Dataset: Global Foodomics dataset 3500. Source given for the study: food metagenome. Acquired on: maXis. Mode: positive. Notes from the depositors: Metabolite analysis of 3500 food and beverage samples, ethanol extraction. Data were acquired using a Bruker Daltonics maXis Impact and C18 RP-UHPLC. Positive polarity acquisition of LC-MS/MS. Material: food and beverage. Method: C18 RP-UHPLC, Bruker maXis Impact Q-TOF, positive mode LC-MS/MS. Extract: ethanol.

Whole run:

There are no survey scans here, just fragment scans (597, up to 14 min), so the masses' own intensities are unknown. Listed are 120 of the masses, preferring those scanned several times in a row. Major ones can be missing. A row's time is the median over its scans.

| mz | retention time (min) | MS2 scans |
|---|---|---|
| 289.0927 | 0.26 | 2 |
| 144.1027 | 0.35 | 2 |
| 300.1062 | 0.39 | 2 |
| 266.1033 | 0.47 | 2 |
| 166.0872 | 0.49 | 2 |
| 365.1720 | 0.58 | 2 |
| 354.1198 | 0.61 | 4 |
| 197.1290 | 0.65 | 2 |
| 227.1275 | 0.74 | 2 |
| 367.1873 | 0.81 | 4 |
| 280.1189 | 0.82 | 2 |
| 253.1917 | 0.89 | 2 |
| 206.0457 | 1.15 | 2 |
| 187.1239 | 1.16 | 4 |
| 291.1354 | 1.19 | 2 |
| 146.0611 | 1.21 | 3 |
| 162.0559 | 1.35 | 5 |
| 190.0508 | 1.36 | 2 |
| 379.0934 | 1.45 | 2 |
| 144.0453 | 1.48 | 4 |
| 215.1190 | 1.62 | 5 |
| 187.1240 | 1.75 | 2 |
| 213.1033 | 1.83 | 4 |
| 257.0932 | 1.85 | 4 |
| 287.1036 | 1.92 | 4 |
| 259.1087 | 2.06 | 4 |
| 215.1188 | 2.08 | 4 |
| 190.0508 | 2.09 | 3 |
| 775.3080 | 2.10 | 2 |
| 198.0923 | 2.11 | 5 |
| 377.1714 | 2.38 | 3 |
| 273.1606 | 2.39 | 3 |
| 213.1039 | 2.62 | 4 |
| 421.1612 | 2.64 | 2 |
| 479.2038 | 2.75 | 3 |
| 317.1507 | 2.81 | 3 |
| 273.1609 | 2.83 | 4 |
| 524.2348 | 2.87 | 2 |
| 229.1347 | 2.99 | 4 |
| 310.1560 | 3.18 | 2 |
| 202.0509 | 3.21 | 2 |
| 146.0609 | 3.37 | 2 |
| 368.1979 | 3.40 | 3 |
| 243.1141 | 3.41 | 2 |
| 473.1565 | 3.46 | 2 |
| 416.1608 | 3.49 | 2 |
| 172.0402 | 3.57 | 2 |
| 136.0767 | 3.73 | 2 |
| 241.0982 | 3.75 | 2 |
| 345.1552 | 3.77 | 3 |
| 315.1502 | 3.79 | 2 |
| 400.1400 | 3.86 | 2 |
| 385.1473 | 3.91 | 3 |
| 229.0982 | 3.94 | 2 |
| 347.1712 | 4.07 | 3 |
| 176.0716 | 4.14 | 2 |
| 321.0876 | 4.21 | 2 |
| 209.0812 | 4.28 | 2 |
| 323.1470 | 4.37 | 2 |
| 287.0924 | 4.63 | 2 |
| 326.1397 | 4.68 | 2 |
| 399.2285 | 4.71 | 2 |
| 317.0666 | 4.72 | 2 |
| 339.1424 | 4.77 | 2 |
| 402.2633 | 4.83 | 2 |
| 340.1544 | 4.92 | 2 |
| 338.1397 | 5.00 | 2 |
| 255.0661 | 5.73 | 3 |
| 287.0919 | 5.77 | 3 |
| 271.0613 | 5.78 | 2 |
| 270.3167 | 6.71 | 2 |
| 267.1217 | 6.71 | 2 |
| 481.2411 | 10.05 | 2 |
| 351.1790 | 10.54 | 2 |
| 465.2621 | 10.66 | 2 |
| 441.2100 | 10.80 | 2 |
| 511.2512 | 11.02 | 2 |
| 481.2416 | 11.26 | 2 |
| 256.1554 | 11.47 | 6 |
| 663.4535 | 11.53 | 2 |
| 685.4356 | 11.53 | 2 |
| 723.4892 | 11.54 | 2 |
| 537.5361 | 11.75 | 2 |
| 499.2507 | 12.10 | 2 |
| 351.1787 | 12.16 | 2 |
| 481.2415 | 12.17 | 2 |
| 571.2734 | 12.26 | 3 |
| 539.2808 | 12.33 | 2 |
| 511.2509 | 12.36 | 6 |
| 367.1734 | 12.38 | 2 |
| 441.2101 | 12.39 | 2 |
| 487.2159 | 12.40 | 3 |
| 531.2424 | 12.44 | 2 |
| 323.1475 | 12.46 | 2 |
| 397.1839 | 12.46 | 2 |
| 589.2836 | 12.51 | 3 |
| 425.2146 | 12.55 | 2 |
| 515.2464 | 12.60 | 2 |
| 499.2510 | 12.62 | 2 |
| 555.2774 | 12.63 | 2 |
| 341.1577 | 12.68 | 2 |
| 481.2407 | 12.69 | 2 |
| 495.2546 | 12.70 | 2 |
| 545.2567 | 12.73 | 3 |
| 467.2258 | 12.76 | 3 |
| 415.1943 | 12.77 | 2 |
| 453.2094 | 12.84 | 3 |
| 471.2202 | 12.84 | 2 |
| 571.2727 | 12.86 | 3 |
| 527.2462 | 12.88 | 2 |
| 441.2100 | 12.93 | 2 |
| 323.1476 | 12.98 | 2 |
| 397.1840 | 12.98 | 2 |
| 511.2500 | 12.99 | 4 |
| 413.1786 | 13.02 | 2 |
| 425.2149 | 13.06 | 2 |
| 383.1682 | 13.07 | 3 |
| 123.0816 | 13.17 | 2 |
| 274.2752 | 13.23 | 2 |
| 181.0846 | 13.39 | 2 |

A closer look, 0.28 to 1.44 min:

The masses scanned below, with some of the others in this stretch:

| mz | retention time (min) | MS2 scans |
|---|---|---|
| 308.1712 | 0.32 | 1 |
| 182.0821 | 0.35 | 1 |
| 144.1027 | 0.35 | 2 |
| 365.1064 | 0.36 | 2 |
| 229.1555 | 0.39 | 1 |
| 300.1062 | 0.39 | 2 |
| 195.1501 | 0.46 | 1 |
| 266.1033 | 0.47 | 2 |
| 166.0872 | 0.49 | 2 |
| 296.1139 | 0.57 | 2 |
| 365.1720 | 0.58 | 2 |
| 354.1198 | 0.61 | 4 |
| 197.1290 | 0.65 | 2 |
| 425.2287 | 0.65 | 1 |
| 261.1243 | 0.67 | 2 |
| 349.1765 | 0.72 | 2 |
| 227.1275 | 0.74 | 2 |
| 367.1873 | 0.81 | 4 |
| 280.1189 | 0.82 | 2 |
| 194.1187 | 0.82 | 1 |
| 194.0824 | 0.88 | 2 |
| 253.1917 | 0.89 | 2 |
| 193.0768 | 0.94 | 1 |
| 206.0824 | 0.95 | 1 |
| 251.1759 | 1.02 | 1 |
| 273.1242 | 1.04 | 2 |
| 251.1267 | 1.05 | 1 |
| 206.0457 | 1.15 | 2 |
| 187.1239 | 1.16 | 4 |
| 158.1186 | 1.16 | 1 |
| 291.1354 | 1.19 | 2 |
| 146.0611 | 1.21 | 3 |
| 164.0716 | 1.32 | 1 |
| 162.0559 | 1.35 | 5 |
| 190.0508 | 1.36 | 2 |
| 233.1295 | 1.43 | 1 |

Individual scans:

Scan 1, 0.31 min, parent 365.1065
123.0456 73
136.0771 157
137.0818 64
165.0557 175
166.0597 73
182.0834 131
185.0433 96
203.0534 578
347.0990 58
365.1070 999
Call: Assigned ions: 347.0990 C12H20NaO10+, 203.0534 C6H12NaO6+, 185.0433 C6H10NaO5+, 165.0557 C9H9O3+, 123.0456 C7H7O2+. Ion formula C12H22NaO11+; adduct and structure open. Estimated probability 0.99.

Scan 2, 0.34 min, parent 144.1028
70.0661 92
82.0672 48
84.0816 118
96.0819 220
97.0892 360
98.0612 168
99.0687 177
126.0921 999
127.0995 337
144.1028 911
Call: Ion formula C7H14NO2+; adduct and structure open. Estimated probability 1.00.

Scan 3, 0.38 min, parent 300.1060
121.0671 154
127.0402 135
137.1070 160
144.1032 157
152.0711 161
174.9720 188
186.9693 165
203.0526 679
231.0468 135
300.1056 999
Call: Small ions: 144.1032 C7H14NO2+, 127.0402 C6H7O3+.

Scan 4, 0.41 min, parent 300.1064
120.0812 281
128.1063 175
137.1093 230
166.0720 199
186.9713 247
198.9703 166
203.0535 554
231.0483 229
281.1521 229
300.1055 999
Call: Best ion formula, uncertain: C11H19NNaO7+. Another ion of the same compound would help confirm this.

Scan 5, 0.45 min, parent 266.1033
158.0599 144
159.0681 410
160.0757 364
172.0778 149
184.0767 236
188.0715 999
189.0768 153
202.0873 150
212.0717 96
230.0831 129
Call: C13H16NO5+; most likely C13H15NO5 as [M+H]+. No structure assigned. Estimated probability 0.99.
Ranked candidates for C13H15NO5 [M+H]+:
  O=c1cc(C(O)C(O)C(O)CO)[nH]c2ccccc12 (in silico), p=0.07
  CC#Cc1[nH]c(=O)ccc1C1OC(CO)C(O)C1O, p=0.04
  other, p=0.89

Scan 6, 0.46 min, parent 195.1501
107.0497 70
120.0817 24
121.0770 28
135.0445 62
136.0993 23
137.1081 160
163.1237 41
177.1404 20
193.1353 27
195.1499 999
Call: Ion formula C11H19N2O+; adduct and structure open. Estimated probability 0.97.

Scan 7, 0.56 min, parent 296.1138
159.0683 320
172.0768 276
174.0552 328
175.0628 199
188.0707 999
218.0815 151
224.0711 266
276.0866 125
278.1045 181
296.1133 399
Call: C14H18NO6+; most likely C14H17NO6 as [M+H]+. No structure assigned. Estimated probability 0.98.

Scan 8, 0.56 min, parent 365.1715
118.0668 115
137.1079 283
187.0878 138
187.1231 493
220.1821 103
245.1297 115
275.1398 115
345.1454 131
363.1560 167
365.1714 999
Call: Tentative formulas, best first: C18H25N2O6+ 0.71. Top candidate: [M+H]+ of C18H24N2O6. Small ions: 137.1079 C8H13N2+, 118.0668 C8H8N+.

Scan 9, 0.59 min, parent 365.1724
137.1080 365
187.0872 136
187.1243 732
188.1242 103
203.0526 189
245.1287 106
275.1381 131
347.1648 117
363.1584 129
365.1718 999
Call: Tentative formulas, best first: C18H25N2O6+ 0.69. Top candidate: [M+H]+ of C18H24N2O6. Assuming C18H25N2O6+: assigned ions: 187.1243 C12H15N2+, 137.1080 C8H13N2+.

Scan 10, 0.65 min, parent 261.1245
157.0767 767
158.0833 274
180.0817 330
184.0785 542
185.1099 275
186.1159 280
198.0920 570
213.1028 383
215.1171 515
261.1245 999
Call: Peaks explained: 213.1028 C13H13N2O+, 198.0920 C13H12NO+, 180.0817 C13H10N+, 157.0767 C10H9N2+. Ion formula C14H17N2O3+; adduct and structure open. Estimated probability 0.99.

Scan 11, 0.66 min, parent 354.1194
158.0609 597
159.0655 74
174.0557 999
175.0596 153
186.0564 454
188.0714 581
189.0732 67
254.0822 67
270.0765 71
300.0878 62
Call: C16H20NO8+; most likely C16H19NO8 as [M+H]+. No structure assigned. Estimated probability 0.95.

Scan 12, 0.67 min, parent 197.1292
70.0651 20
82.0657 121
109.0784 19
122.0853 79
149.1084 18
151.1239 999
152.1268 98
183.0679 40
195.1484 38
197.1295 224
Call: Best ion formula, uncertain: C10H17N2O2+. Another ion of the same compound would help confirm this. Estimated probability 0.88.

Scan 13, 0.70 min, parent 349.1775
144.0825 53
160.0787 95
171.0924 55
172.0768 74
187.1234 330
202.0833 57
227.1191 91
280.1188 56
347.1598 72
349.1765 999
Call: Precursor loses C6H10O5 to 187.1234. Small ions: 171.0924 C11H11N2+, 144.0825 C10H10N+.

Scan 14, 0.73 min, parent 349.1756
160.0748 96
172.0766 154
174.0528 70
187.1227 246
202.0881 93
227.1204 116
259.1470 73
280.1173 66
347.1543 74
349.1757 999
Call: Precursor loses C6H10O5 to 187.1227.

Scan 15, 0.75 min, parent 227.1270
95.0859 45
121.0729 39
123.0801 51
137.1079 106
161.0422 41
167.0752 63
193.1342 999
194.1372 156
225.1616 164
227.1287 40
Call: Best ion formula, uncertain: C12H19O4+. This spectrum alone may not be enough to confirm it. Some main peaks are unassigned, so the spectrum may be mixed.

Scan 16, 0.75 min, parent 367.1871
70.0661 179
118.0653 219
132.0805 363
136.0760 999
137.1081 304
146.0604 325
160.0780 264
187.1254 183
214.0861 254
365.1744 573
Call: Best ion formula, uncertain: C18H27N2O6+. A better scan would help confirm this. Estimated probability 0.73.

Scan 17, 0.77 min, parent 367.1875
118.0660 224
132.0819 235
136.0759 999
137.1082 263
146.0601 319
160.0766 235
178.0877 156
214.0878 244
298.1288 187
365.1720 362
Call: Best ion formula, uncertain: C18H27N2O6+. A better scan would help confirm this. Estimated probability 0.68.

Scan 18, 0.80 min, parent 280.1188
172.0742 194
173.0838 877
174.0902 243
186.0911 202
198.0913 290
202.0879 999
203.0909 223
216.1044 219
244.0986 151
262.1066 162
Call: C14H18NO5+; most likely C14H17NO5 as [M+H]+. No structure assigned. Estimated probability 0.91.

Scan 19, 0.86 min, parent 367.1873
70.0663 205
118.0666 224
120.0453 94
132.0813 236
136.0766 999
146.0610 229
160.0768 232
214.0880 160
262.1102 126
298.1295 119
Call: C18H27N2O6+; most likely C18H26N2O6 as [M+H]+. No structure assigned. A better scan would help confirm this. Estimated probability 0.84.

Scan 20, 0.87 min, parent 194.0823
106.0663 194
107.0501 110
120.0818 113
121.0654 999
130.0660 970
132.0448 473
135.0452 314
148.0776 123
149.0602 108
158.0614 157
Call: C10H12NO3+; most likely C10H11NO3 as [M+H]+. No structure assigned. Estimated probability 0.94.

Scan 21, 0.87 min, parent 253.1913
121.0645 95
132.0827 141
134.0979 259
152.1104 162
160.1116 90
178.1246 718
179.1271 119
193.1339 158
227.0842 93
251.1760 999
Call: Assigned ions: 193.1339 C11H17N2O+, 178.1246 C11H16NO+, 134.0979 C9H12N+, 132.0827 C9H10N+. Best ion formula, uncertain: C14H25N2O2+.

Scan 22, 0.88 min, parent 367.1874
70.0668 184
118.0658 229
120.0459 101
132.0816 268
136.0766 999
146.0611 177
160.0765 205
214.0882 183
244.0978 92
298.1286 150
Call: C18H27N2O6+; most likely C18H26N2O6 as [M+H]+. No structure assigned. A better scan would help confirm this. Estimated probability 0.88.

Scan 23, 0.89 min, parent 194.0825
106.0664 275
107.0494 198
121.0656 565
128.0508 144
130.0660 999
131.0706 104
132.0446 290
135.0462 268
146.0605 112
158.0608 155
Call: C10H12NO3+; most likely C10H11NO3 as [M+H]+. No structure assigned. Estimated probability 0.93.

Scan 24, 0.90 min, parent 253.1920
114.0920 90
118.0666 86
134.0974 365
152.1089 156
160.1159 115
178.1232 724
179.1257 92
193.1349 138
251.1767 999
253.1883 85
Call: Best ion formula, uncertain: C14H25N2O2+. Estimated probability 0.61.

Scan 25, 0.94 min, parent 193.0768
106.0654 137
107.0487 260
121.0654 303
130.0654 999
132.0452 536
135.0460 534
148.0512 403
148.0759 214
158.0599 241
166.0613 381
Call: Not annotated.

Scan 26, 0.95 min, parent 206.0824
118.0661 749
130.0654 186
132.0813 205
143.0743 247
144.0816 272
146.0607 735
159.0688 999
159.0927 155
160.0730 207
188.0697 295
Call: Peaks explained: 146.0607 C9H8NO+, 118.0661 C8H8N+. Likely Indolelactic acid, O=C(O)C(O)Cc1c[nH]c2ccccc12 (C11H11NO3, [M+H]+). Estimated probability 0.83. Class: Indoles and derivatives.
Ranked candidates for C11H11NO3 [M+H]+:
  Indolelactic acid, O=C(O)C(O)Cc1c[nH]c2ccccc12, p=0.83
  other, p=0.17

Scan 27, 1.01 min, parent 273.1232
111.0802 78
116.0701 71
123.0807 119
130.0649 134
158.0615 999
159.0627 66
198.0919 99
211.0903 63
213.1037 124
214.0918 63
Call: Assigned product ions: 158.0615 C10H8NO+, 130.0649 C9H8N+. C15H17N2O3+; most likely C15H16N2O3 as [M+H]+. No structure assigned. Estimated probability 0.89.

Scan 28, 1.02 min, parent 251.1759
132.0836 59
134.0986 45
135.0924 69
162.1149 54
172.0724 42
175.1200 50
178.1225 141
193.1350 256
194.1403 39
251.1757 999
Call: Small ions: 135.0924 C8H11N2+.

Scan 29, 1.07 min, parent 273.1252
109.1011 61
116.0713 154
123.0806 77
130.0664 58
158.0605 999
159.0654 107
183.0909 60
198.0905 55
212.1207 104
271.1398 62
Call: Peaks explained: 158.0605 C10H8NO+, 130.0664 C9H8N+, 123.0806 C8H11O+, 116.0713 C5H10NO2+, 109.1011 C8H13+. C15H17N2O3+; most likely C15H16N2O3 as [M+H]+. No structure assigned. Estimated probability 0.91.

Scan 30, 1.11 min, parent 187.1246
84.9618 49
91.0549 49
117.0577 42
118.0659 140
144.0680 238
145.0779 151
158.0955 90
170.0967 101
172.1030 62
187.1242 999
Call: Best ion formula, uncertain: C12H15N2+. This spectrum alone may not be enough to confirm it.

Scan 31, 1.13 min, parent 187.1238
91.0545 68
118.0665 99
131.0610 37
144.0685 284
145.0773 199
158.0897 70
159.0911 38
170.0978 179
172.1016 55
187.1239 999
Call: C12H15N2+; most likely C12H14N2 as [M+H]+. No structure assigned. Estimated probability 0.82.

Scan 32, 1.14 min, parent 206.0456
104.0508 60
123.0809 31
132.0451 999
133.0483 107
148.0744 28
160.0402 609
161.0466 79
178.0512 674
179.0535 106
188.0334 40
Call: Level 2: xanthurenic acid | C10H7NO4 | [M+H]+ | O=C(O)c1cc(O)c2cccc(O)c2n1. Compound class: Quinolines and derivatives.

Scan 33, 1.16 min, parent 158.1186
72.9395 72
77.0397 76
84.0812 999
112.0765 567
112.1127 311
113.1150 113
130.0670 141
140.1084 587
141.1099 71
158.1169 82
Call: C8H16NO2+; most likely C8H15NO2 as [M+H]+. No structure assigned. Estimated probability 0.86.
Ranked candidates for C8H15NO2 [M+H]+:
  1-(3-hydroxypropyl)piperidin-2-one, O=C1CCCCN1CCCO, p=0.16
  other, p=0.84

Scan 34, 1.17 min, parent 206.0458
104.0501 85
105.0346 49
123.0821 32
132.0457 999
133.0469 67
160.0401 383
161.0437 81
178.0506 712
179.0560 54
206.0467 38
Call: Level 2: xanthurenic acid | C10H7NO4 | [M+H]+ | O=C(O)c1cc(O)c2cccc(O)c2n1. Belongs to Organoheterocyclic compounds > Quinolines and derivatives.

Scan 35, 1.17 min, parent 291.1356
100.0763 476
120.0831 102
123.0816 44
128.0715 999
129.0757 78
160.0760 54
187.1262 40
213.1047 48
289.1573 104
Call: Best ion formula, uncertain: C15H19N2O4+. Estimated probability 0.73.

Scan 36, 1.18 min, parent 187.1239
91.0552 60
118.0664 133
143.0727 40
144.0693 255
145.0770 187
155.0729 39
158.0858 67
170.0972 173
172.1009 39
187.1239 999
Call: Peaks explained: 170.0972 C12H12N+, 145.0770 C9H9N2+. C12H15N2+; most likely C12H14N2 as [M+H]+. No structure assigned. Estimated probability 0.82.

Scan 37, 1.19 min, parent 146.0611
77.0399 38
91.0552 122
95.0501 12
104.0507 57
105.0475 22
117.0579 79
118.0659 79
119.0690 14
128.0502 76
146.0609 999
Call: Fragment formulas: 128.0502 C9H6N+, 118.0659 C8H8N+, 91.0552 C7H7+. Best ion formula, uncertain: C9H8NO+. Estimated probability 0.79.

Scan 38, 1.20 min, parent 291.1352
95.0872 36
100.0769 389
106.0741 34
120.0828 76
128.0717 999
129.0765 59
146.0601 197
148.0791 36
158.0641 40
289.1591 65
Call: Best ion formula, uncertain: C15H19N2O4+. Estimated probability 0.73.

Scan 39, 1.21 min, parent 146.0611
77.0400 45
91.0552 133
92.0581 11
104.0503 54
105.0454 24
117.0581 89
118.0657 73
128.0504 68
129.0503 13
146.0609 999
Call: [M+H]+ of 4-Hydroxyquinoline (C9H7NO); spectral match. O=c1cc[nH]c2ccccc12. (Organoheterocyclic compounds / Quinolines and derivatives)

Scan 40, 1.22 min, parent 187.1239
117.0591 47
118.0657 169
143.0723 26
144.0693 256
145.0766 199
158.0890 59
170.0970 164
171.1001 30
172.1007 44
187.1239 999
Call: C12H15N2+; most likely C12H14N2 as [M+H]+. No structure assigned. Estimated probability 0.83.

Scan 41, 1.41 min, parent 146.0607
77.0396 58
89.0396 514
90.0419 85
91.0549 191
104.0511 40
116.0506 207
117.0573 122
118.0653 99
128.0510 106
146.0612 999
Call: Ion formula C9H8NO+; adduct and structure open. Estimated probability 0.99.

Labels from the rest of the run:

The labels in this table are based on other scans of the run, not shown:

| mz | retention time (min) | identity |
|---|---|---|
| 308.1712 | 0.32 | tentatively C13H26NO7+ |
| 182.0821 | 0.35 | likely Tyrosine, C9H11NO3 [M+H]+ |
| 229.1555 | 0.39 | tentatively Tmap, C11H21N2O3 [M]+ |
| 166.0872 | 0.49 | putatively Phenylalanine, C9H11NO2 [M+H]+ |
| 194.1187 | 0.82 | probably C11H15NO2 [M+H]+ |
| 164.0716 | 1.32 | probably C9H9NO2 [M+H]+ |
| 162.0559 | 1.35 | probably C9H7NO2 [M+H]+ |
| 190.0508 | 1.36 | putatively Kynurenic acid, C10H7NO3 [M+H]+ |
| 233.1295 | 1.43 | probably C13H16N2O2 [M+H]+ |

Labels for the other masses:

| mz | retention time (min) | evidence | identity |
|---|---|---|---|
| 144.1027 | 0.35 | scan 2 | C7H14NO2+ |
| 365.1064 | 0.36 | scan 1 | C12H22NaO11+ |
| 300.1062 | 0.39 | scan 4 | tentatively C11H19NNaO7+ |
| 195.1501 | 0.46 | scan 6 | C11H19N2O+ |
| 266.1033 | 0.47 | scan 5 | probably C13H15NO5 [M+H]+ |
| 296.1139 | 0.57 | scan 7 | probably C14H17NO6 [M+H]+ |
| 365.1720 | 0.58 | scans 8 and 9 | unknown |
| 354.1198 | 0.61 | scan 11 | probably C16H19NO8 [M+H]+ |
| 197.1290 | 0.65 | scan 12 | tentatively C10H17N2O2+ |
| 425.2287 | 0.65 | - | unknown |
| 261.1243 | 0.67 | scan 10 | C14H17N2O3+ |
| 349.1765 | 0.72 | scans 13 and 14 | unknown |
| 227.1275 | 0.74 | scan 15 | tentatively C12H19O4+ (the spectrum may be mixed) |
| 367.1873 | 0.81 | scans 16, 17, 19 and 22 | probably C18H26N2O6 [M+H]+ |
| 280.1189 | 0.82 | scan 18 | probably C14H17NO5 [M+H]+ |
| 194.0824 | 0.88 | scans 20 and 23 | probably C10H11NO3 [M+H]+ |
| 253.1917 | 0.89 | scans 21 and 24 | tentatively C14H25N2O2+ |
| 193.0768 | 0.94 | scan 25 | unknown |
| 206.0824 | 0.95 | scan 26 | likely Indolelactic acid, C11H11NO3 [M+H]+ |
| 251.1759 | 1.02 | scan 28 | unknown |
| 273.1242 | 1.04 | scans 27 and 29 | probably C15H16N2O3 [M+H]+ |
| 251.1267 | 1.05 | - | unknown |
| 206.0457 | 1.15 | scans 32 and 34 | putatively xanthurenic acid, C10H7NO4 [M+H]+ |
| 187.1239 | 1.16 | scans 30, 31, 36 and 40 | probably C12H14N2 [M+H]+ |
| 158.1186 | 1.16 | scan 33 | probably C8H15NO2 [M+H]+ |
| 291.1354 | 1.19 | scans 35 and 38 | tentatively C15H19N2O4+ |
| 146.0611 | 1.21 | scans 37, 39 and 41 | putatively 4-Hydroxyquinoline, C9H7NO [M+H]+ |